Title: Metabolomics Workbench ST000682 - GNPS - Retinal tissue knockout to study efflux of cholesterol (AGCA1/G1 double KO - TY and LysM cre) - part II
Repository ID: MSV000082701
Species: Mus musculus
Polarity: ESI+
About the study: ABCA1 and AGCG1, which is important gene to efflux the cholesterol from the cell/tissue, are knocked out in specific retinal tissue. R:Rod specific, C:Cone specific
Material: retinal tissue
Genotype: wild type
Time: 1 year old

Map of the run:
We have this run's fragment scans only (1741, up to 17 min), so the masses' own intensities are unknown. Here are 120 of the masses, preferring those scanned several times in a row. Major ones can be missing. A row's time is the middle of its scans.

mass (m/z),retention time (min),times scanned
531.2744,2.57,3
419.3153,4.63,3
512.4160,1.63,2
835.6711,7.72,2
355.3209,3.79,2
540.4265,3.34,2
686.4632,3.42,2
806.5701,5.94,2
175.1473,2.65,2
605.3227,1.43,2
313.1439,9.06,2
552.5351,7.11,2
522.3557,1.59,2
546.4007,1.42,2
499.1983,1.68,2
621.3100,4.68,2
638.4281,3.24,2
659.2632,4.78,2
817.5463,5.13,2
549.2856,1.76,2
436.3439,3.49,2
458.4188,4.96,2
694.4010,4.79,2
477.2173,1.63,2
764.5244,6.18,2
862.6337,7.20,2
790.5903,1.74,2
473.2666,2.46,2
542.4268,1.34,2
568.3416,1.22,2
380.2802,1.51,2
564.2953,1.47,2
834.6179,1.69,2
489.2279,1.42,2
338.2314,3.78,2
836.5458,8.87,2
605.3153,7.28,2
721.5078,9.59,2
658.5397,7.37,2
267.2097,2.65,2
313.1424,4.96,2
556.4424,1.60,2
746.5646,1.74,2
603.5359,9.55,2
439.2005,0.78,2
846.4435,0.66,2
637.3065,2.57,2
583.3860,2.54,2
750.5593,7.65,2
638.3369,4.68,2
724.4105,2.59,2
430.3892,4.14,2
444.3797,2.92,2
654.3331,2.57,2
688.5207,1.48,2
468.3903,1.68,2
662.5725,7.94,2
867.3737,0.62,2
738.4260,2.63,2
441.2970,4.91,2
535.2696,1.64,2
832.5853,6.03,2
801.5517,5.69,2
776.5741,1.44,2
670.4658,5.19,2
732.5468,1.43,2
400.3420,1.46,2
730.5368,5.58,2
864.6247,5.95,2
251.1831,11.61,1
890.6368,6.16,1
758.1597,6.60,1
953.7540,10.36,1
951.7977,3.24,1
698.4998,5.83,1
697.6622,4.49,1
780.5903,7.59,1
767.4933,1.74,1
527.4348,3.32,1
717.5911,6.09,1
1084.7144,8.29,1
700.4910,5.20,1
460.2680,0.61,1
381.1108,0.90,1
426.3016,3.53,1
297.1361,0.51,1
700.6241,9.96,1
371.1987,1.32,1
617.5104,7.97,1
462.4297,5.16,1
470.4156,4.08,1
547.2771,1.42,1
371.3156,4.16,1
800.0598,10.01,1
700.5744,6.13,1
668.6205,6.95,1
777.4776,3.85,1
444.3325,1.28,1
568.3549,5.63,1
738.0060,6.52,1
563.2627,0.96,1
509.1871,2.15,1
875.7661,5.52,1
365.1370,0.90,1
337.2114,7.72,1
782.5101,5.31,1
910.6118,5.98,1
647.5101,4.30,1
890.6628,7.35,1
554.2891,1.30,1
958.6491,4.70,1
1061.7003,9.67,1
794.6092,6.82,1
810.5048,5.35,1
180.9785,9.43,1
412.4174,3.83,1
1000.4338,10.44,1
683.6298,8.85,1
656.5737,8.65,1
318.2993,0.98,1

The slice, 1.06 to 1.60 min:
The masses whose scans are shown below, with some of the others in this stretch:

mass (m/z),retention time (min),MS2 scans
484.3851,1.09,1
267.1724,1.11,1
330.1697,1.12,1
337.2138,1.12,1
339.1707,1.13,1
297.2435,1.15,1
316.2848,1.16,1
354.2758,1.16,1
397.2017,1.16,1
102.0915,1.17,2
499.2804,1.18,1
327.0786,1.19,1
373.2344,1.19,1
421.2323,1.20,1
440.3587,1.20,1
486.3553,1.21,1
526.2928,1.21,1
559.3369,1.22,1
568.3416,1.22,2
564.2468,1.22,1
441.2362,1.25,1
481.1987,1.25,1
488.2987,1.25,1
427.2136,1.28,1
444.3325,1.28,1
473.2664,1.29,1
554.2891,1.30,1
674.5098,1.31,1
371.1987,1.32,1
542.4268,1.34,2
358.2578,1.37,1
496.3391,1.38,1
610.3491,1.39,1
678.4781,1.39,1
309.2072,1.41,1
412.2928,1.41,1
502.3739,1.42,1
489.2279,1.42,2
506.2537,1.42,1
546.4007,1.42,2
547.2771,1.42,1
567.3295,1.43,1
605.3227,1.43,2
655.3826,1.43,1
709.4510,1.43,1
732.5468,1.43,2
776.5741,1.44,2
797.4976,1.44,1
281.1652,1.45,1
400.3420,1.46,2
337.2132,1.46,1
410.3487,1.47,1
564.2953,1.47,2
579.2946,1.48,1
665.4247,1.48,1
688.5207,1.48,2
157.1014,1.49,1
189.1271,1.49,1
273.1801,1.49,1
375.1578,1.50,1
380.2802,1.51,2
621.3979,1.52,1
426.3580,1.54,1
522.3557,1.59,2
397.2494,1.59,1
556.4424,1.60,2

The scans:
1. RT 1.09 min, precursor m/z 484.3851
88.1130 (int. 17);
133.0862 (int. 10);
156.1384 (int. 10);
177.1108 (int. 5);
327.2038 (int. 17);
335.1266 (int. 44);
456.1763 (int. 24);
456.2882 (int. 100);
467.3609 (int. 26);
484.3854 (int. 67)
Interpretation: Tentative composition C24H54NO8+. This spectrum alone may not be enough to confirm it. Some main peaks are unassigned, so the spectrum may be mixed.

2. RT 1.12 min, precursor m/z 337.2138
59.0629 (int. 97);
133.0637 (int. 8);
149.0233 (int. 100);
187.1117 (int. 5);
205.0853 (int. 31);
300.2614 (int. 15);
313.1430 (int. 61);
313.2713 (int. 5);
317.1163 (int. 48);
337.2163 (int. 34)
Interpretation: Ion formula C18H34KO3+; adduct and structure open. This ion alone may not settle the call. Some main peaks are unassigned, so the spectrum may be mixed.

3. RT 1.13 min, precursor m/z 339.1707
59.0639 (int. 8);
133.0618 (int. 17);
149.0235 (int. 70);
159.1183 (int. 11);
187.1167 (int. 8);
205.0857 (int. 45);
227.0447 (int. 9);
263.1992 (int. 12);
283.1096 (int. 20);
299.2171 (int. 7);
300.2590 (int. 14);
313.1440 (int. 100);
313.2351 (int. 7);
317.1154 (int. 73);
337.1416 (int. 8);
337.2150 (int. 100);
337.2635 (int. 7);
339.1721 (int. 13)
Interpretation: Neutral losses: C4H8 to 283.1096. Low-mass fragments fit 159.1183 C12H15+. No confident formula. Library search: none.

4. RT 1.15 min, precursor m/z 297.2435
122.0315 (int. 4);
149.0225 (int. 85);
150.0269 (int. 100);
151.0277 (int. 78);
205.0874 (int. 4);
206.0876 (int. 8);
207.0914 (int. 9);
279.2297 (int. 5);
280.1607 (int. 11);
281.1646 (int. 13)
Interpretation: Tentative composition C18H33O3+. This spectrum alone may not be enough to confirm it. Some main peaks are unassigned, so the spectrum may be mixed.

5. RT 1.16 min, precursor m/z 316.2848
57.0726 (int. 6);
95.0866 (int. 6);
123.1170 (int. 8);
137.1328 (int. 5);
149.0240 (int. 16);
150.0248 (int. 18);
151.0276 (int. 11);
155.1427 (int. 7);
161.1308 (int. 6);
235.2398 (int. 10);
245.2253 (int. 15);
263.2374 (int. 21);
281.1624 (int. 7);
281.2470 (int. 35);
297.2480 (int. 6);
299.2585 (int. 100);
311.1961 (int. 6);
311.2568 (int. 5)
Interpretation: Likely formula C18H34O3 ([M+NH4]+, ion C18H38NO3+).
Peak formulas, by exact mass:
- 299.2585 = C18H35O3+ loss of NH3
- 281.2470 = C18H33O2+ loss of H2O + NH3
- 263.2374 = C18H31O+ loss of 2 H2O + NH3
- 245.2253 = C18H29+
- 155.1427 = C10H19O+ loss of C8H19NO2
- 137.1328 = C10H17+
- 123.1170 = C9H15+
- 95.0866 = C7H11+
Candidates for C18H34O3 [M+NH4]+, with the chance of each:
- 10-Oxooctadecanoic acid, CCCCCCCCC(=O)CCCCCCCCC(=O)O, p=11%
- FA 18:1+1O, CCCCCCCCC1OC1CCCCCCCC(=O)O, p=11%
- 9-Oxooctadecanoic acid, CCCCCCCCCC(=O)CCCCCCCC(=O)O, p=10%
- 12-Oxooctadecanoic acid, CCCCCCC(=O)CCCCCCCCCCC(=O)O, p=4%
- 11-Oxooctadecanoic acid, CCCCCCCC(=O)CCCCCCCCCC(=O)O, p=4%
- other, p=60%

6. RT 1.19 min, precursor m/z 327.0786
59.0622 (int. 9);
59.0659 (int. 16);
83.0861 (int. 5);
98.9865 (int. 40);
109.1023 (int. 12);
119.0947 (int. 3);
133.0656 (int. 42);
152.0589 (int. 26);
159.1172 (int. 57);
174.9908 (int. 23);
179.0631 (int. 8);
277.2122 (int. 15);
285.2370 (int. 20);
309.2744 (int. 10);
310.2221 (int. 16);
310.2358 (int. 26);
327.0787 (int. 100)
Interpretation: Low-mass fragments fit 109.1023 C8H13+, 83.0861 C6H11+. No confident formula. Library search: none.

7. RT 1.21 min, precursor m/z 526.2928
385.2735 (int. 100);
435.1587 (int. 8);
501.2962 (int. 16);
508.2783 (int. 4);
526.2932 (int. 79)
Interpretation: Fragments are those of a lysophosphatidylethanolamine. Mass fits LPE 22:6, C27H44NO7P, as [M+H]+. Double-bond position and branching are not determined.
Peak formulas, by exact mass:
- 526.2932 = precursor
- 385.2735 = C25H37O3+ loss of C2H8NO4P

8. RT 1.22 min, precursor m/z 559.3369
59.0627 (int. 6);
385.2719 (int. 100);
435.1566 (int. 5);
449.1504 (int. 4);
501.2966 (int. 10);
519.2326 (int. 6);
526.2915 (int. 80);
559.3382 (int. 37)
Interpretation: Ranked ion formulas (unconfirmed): C31H47N2O7+, score 0.10. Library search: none.

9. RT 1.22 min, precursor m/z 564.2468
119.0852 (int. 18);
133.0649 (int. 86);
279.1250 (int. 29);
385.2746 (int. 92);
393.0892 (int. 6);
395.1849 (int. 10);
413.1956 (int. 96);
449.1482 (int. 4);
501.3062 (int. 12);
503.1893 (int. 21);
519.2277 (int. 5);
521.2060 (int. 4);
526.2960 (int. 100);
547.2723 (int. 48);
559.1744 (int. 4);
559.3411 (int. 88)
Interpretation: Comes out with scan 7, and together they fit one molecule, C27H44NO7P, as [M+H]+ there and [M+K]+ here. So this ion is probably C27H44KNO7P+.

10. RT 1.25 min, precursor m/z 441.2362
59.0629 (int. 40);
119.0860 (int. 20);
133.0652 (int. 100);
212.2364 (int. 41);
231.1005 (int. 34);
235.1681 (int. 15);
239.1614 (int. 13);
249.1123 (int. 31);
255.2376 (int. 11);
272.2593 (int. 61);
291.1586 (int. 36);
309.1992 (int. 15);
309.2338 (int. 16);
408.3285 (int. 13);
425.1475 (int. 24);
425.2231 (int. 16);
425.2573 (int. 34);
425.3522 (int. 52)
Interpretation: Low-mass fragments fit 119.0860 C9H11+. No confident formula. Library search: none.

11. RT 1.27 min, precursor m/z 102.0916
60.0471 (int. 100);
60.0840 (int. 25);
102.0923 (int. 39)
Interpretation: Tentative composition C5H12NO+. Some main peaks are unassigned, so the spectrum may be mixed.

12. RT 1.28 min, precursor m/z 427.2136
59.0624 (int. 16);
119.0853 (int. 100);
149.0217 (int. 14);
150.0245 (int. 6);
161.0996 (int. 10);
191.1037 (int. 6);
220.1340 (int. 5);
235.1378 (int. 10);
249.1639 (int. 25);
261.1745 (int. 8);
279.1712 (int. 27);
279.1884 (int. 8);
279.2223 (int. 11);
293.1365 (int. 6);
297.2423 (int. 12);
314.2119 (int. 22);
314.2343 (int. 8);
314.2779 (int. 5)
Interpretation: Tentative composition C25H32ClN2O2+.
Peak formulas, by exact mass:
- 314.2119 = C20H28NO2+ loss of C5H4ClN
- 279.1884 = C18H28Cl+ loss of C7H4N2O2
- 261.1745 = C13H26ClN2O+ loss of C12H6O
- 220.1340 = C13H18NO2+
- 119.0853 = C9H11+

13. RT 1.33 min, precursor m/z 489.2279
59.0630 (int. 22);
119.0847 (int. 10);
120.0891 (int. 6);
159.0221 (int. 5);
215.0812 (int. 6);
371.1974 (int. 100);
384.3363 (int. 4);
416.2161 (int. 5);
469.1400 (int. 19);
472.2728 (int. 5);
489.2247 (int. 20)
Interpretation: Tentative composition C30H33O6+. May be an in-source fragment.

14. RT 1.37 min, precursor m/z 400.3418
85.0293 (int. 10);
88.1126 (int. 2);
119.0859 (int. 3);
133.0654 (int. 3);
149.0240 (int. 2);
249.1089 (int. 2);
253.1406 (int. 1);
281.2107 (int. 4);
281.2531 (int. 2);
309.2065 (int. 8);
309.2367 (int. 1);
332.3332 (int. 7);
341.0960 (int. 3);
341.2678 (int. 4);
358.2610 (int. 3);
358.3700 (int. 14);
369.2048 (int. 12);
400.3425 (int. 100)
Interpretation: acylcarnitine; CAR 16:0; C23H45NO4; [M+H]+. Branching and the place of the chain on the backbone are not determined.
Peak formulas, by exact mass:
- 400.3425 = precursor
- 341.2678 = C20H37O4+ loss of C3H9N
- 133.0654 = C9H9O+
- 119.0859 = C9H11+
- 88.1126 = C5H14N+
- 85.0293 = C4H5O2+

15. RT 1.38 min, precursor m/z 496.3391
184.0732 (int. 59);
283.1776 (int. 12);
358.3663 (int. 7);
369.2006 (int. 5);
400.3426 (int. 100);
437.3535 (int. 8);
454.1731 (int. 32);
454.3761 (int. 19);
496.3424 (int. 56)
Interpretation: Ion formula C24H51NO7P+; adduct and structure open. Likely class: Glycerophospholipids.
Peak formulas, by exact mass:
- 496.3424 = precursor
- 400.3426 = C23H46NO4+ loss of CH5O3P
- 358.3663 = C22H48NO2+ loss of C2H3O5P
- 184.0732 = C5H15NO4P+

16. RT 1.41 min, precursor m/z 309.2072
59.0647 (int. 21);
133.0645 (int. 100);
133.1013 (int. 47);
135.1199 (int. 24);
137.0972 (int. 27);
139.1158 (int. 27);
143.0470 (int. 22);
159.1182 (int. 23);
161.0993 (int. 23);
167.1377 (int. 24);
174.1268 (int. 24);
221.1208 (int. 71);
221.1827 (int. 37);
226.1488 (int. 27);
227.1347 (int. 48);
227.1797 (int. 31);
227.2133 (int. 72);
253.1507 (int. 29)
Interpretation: Low-mass fragments fit 159.1182 C12H15+, 137.0972 C9H13O+, 133.1013 C10H13+. No confident formula. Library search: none.

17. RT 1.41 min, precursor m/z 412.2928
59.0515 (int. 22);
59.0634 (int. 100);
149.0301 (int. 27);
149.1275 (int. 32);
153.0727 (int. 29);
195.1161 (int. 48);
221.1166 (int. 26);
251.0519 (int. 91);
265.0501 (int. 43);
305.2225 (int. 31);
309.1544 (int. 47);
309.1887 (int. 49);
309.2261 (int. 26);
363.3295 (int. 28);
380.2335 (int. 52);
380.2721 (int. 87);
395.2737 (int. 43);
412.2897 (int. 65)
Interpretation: Low-mass fragments fit 149.1275 C6H17N2O2+. No confident formula. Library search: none.

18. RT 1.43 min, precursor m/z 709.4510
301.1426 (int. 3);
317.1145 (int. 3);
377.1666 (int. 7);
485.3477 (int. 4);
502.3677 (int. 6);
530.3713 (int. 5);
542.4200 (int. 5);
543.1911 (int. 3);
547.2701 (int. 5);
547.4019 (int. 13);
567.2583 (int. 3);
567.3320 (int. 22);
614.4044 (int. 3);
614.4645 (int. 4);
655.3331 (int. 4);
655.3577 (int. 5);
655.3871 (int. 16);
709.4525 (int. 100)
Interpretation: Tentative composition C34H70KO12+. This ion alone may not settle the call.

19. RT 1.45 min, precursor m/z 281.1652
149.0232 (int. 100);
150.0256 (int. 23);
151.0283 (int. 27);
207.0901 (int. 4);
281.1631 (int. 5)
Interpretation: Tentative composition C16H23O4+. The selected precursor is its M+2 isotope peak.

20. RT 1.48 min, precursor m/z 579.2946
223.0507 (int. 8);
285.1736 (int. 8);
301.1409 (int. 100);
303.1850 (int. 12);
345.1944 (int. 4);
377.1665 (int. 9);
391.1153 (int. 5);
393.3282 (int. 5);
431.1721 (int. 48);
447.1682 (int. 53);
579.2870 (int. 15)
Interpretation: Tentative composition C32H44NaO8+. A better scan would help confirm this.
Peak formulas, by exact mass:
- 579.2870 = precursor
- 431.1721 = C23H27O8+ loss of C9H17Na
- 391.1153 = C21H20NaO6+ loss of C11H24O2
- 301.1409 = C16H22NaO4+

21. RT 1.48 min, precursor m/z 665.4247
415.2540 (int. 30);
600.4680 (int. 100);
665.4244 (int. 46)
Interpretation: Ion formula C32H66KO11+; adduct and structure open. This ion alone may not settle the call. Some main peaks are unassigned, so the spectrum may be mixed.

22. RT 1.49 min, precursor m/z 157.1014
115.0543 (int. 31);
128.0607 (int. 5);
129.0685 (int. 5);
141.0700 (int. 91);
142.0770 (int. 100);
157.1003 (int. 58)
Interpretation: Ion formula C12H13+; adduct and structure open.
Peak formulas, by exact mass:
- 157.1003 = precursor
- 141.0700 = C11H9+ loss of CH4
- 115.0543 = C9H7+ loss of C3H6

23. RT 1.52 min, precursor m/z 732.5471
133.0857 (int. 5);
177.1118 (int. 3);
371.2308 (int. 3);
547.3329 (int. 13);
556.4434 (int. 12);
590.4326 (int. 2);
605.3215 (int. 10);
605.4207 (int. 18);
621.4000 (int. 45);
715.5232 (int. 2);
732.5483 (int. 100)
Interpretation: Tentative composition C36H78NO13+.

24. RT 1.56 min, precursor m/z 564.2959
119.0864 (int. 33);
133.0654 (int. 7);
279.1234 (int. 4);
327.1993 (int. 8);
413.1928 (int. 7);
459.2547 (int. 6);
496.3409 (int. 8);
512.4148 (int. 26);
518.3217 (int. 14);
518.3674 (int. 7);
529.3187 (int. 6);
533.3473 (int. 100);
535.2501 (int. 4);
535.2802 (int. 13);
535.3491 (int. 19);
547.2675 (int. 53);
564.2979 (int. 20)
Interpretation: Neutral losses: NH3 to 547.2675. Low-mass fragments fit 119.0864 C9H11+. No confident formula. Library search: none.

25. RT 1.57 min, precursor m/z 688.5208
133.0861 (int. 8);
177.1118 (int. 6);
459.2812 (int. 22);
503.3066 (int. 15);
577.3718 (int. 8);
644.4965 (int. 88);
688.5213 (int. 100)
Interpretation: Tentative composition C34H74NO12+. A better scan would help confirm this.

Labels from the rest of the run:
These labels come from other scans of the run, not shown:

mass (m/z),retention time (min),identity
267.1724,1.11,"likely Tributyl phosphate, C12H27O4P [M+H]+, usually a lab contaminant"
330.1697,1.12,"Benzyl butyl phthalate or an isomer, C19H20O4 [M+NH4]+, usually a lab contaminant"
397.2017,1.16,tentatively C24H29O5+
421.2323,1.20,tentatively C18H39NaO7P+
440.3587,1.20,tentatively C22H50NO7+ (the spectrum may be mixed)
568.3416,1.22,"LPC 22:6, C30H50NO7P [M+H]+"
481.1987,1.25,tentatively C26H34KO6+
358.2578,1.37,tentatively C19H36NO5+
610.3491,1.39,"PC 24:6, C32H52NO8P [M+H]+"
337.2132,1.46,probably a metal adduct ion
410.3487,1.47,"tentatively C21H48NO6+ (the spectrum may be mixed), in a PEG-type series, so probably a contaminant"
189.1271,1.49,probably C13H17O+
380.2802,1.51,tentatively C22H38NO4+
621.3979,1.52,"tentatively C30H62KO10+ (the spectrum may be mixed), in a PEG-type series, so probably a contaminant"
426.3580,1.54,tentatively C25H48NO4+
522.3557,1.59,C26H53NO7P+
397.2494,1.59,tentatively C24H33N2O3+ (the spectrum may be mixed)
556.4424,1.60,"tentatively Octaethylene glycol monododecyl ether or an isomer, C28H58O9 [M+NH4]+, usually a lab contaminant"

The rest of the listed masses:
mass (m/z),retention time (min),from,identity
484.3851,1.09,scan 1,tentatively C24H54NO8+ (the spectrum may be mixed)
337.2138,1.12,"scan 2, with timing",probably [M+K]+ of the molecule that gives 316.2848 (C18H34O3)
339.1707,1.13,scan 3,unknown
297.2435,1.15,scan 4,tentatively C18H33O3+ (the spectrum may be mixed)
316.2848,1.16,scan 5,probably C18H34O3 [M+NH4]+
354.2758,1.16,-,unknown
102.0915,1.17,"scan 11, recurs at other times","tentatively C5H12NO+ (the spectrum may be mixed) (perhaps background, or a peak's tail)"
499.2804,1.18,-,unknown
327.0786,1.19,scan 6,unknown
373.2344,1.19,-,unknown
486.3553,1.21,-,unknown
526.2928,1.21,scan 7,"LPE 22:6, C27H44NO7P [M+H]+"
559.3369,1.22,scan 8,unknown
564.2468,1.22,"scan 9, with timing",probably [M+K]+ of the molecule that gives 526.2928 (LPE 22:6)
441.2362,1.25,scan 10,unknown
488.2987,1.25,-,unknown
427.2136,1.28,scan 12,tentatively C25H32ClN2O2+
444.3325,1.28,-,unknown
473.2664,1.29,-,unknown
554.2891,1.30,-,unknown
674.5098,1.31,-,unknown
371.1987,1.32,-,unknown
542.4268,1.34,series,"likely a PEG-type polymer or detergent, in a series with steps of C2H4O"
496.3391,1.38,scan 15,C24H51NO7P+
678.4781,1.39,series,"likely a PEG-type polymer or detergent, in a series with steps of C2H4O"
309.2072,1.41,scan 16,unknown
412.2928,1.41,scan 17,unknown
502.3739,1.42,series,"likely a PEG-type polymer or detergent, in a series with steps of C2H4O"
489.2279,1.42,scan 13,tentatively C30H33O6+
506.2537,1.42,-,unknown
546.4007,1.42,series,"likely a PEG-type polymer or detergent, in a series with steps of C2H4O"
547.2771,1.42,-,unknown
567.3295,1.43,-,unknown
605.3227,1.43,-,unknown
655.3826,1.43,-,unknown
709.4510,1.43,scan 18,"tentatively C34H70KO12+, in a PEG-type series, so probably a contaminant"
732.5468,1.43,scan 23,"tentatively C36H78NO13+, in a PEG-type series, so probably a contaminant"
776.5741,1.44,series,"likely a PEG-type polymer or detergent, in a series with steps of C2H4O"
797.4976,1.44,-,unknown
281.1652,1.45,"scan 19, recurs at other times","perhaps an isotope peak of C16H23O4+ (perhaps background, or a peak's tail)"
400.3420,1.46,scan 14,"CAR 16:0, C23H45NO4 [M+H]+"
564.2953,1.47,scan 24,unknown
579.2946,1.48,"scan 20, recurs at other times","tentatively C32H44NaO8+ (perhaps background, or a peak's tail)"
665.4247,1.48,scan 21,"probably C32H66KO11+ (the spectrum may be mixed), in a PEG-type series, so probably a contaminant"
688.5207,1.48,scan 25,"tentatively C34H74NO12+, in a PEG-type series, so probably a contaminant"
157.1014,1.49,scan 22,C12H13+
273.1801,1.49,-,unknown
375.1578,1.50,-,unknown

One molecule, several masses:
- At 1.16 min, 2 masses probably come from one molecule, C18H34O3: 316.2848 [M+NH4]+ and 337.2138 [M+K]+.
- At 1.21 min, 2 masses probably come from one molecule, LPE 22:6 (C27H44NO7P): 526.2928 [M+H]+ and 564.2468 [M+K]+.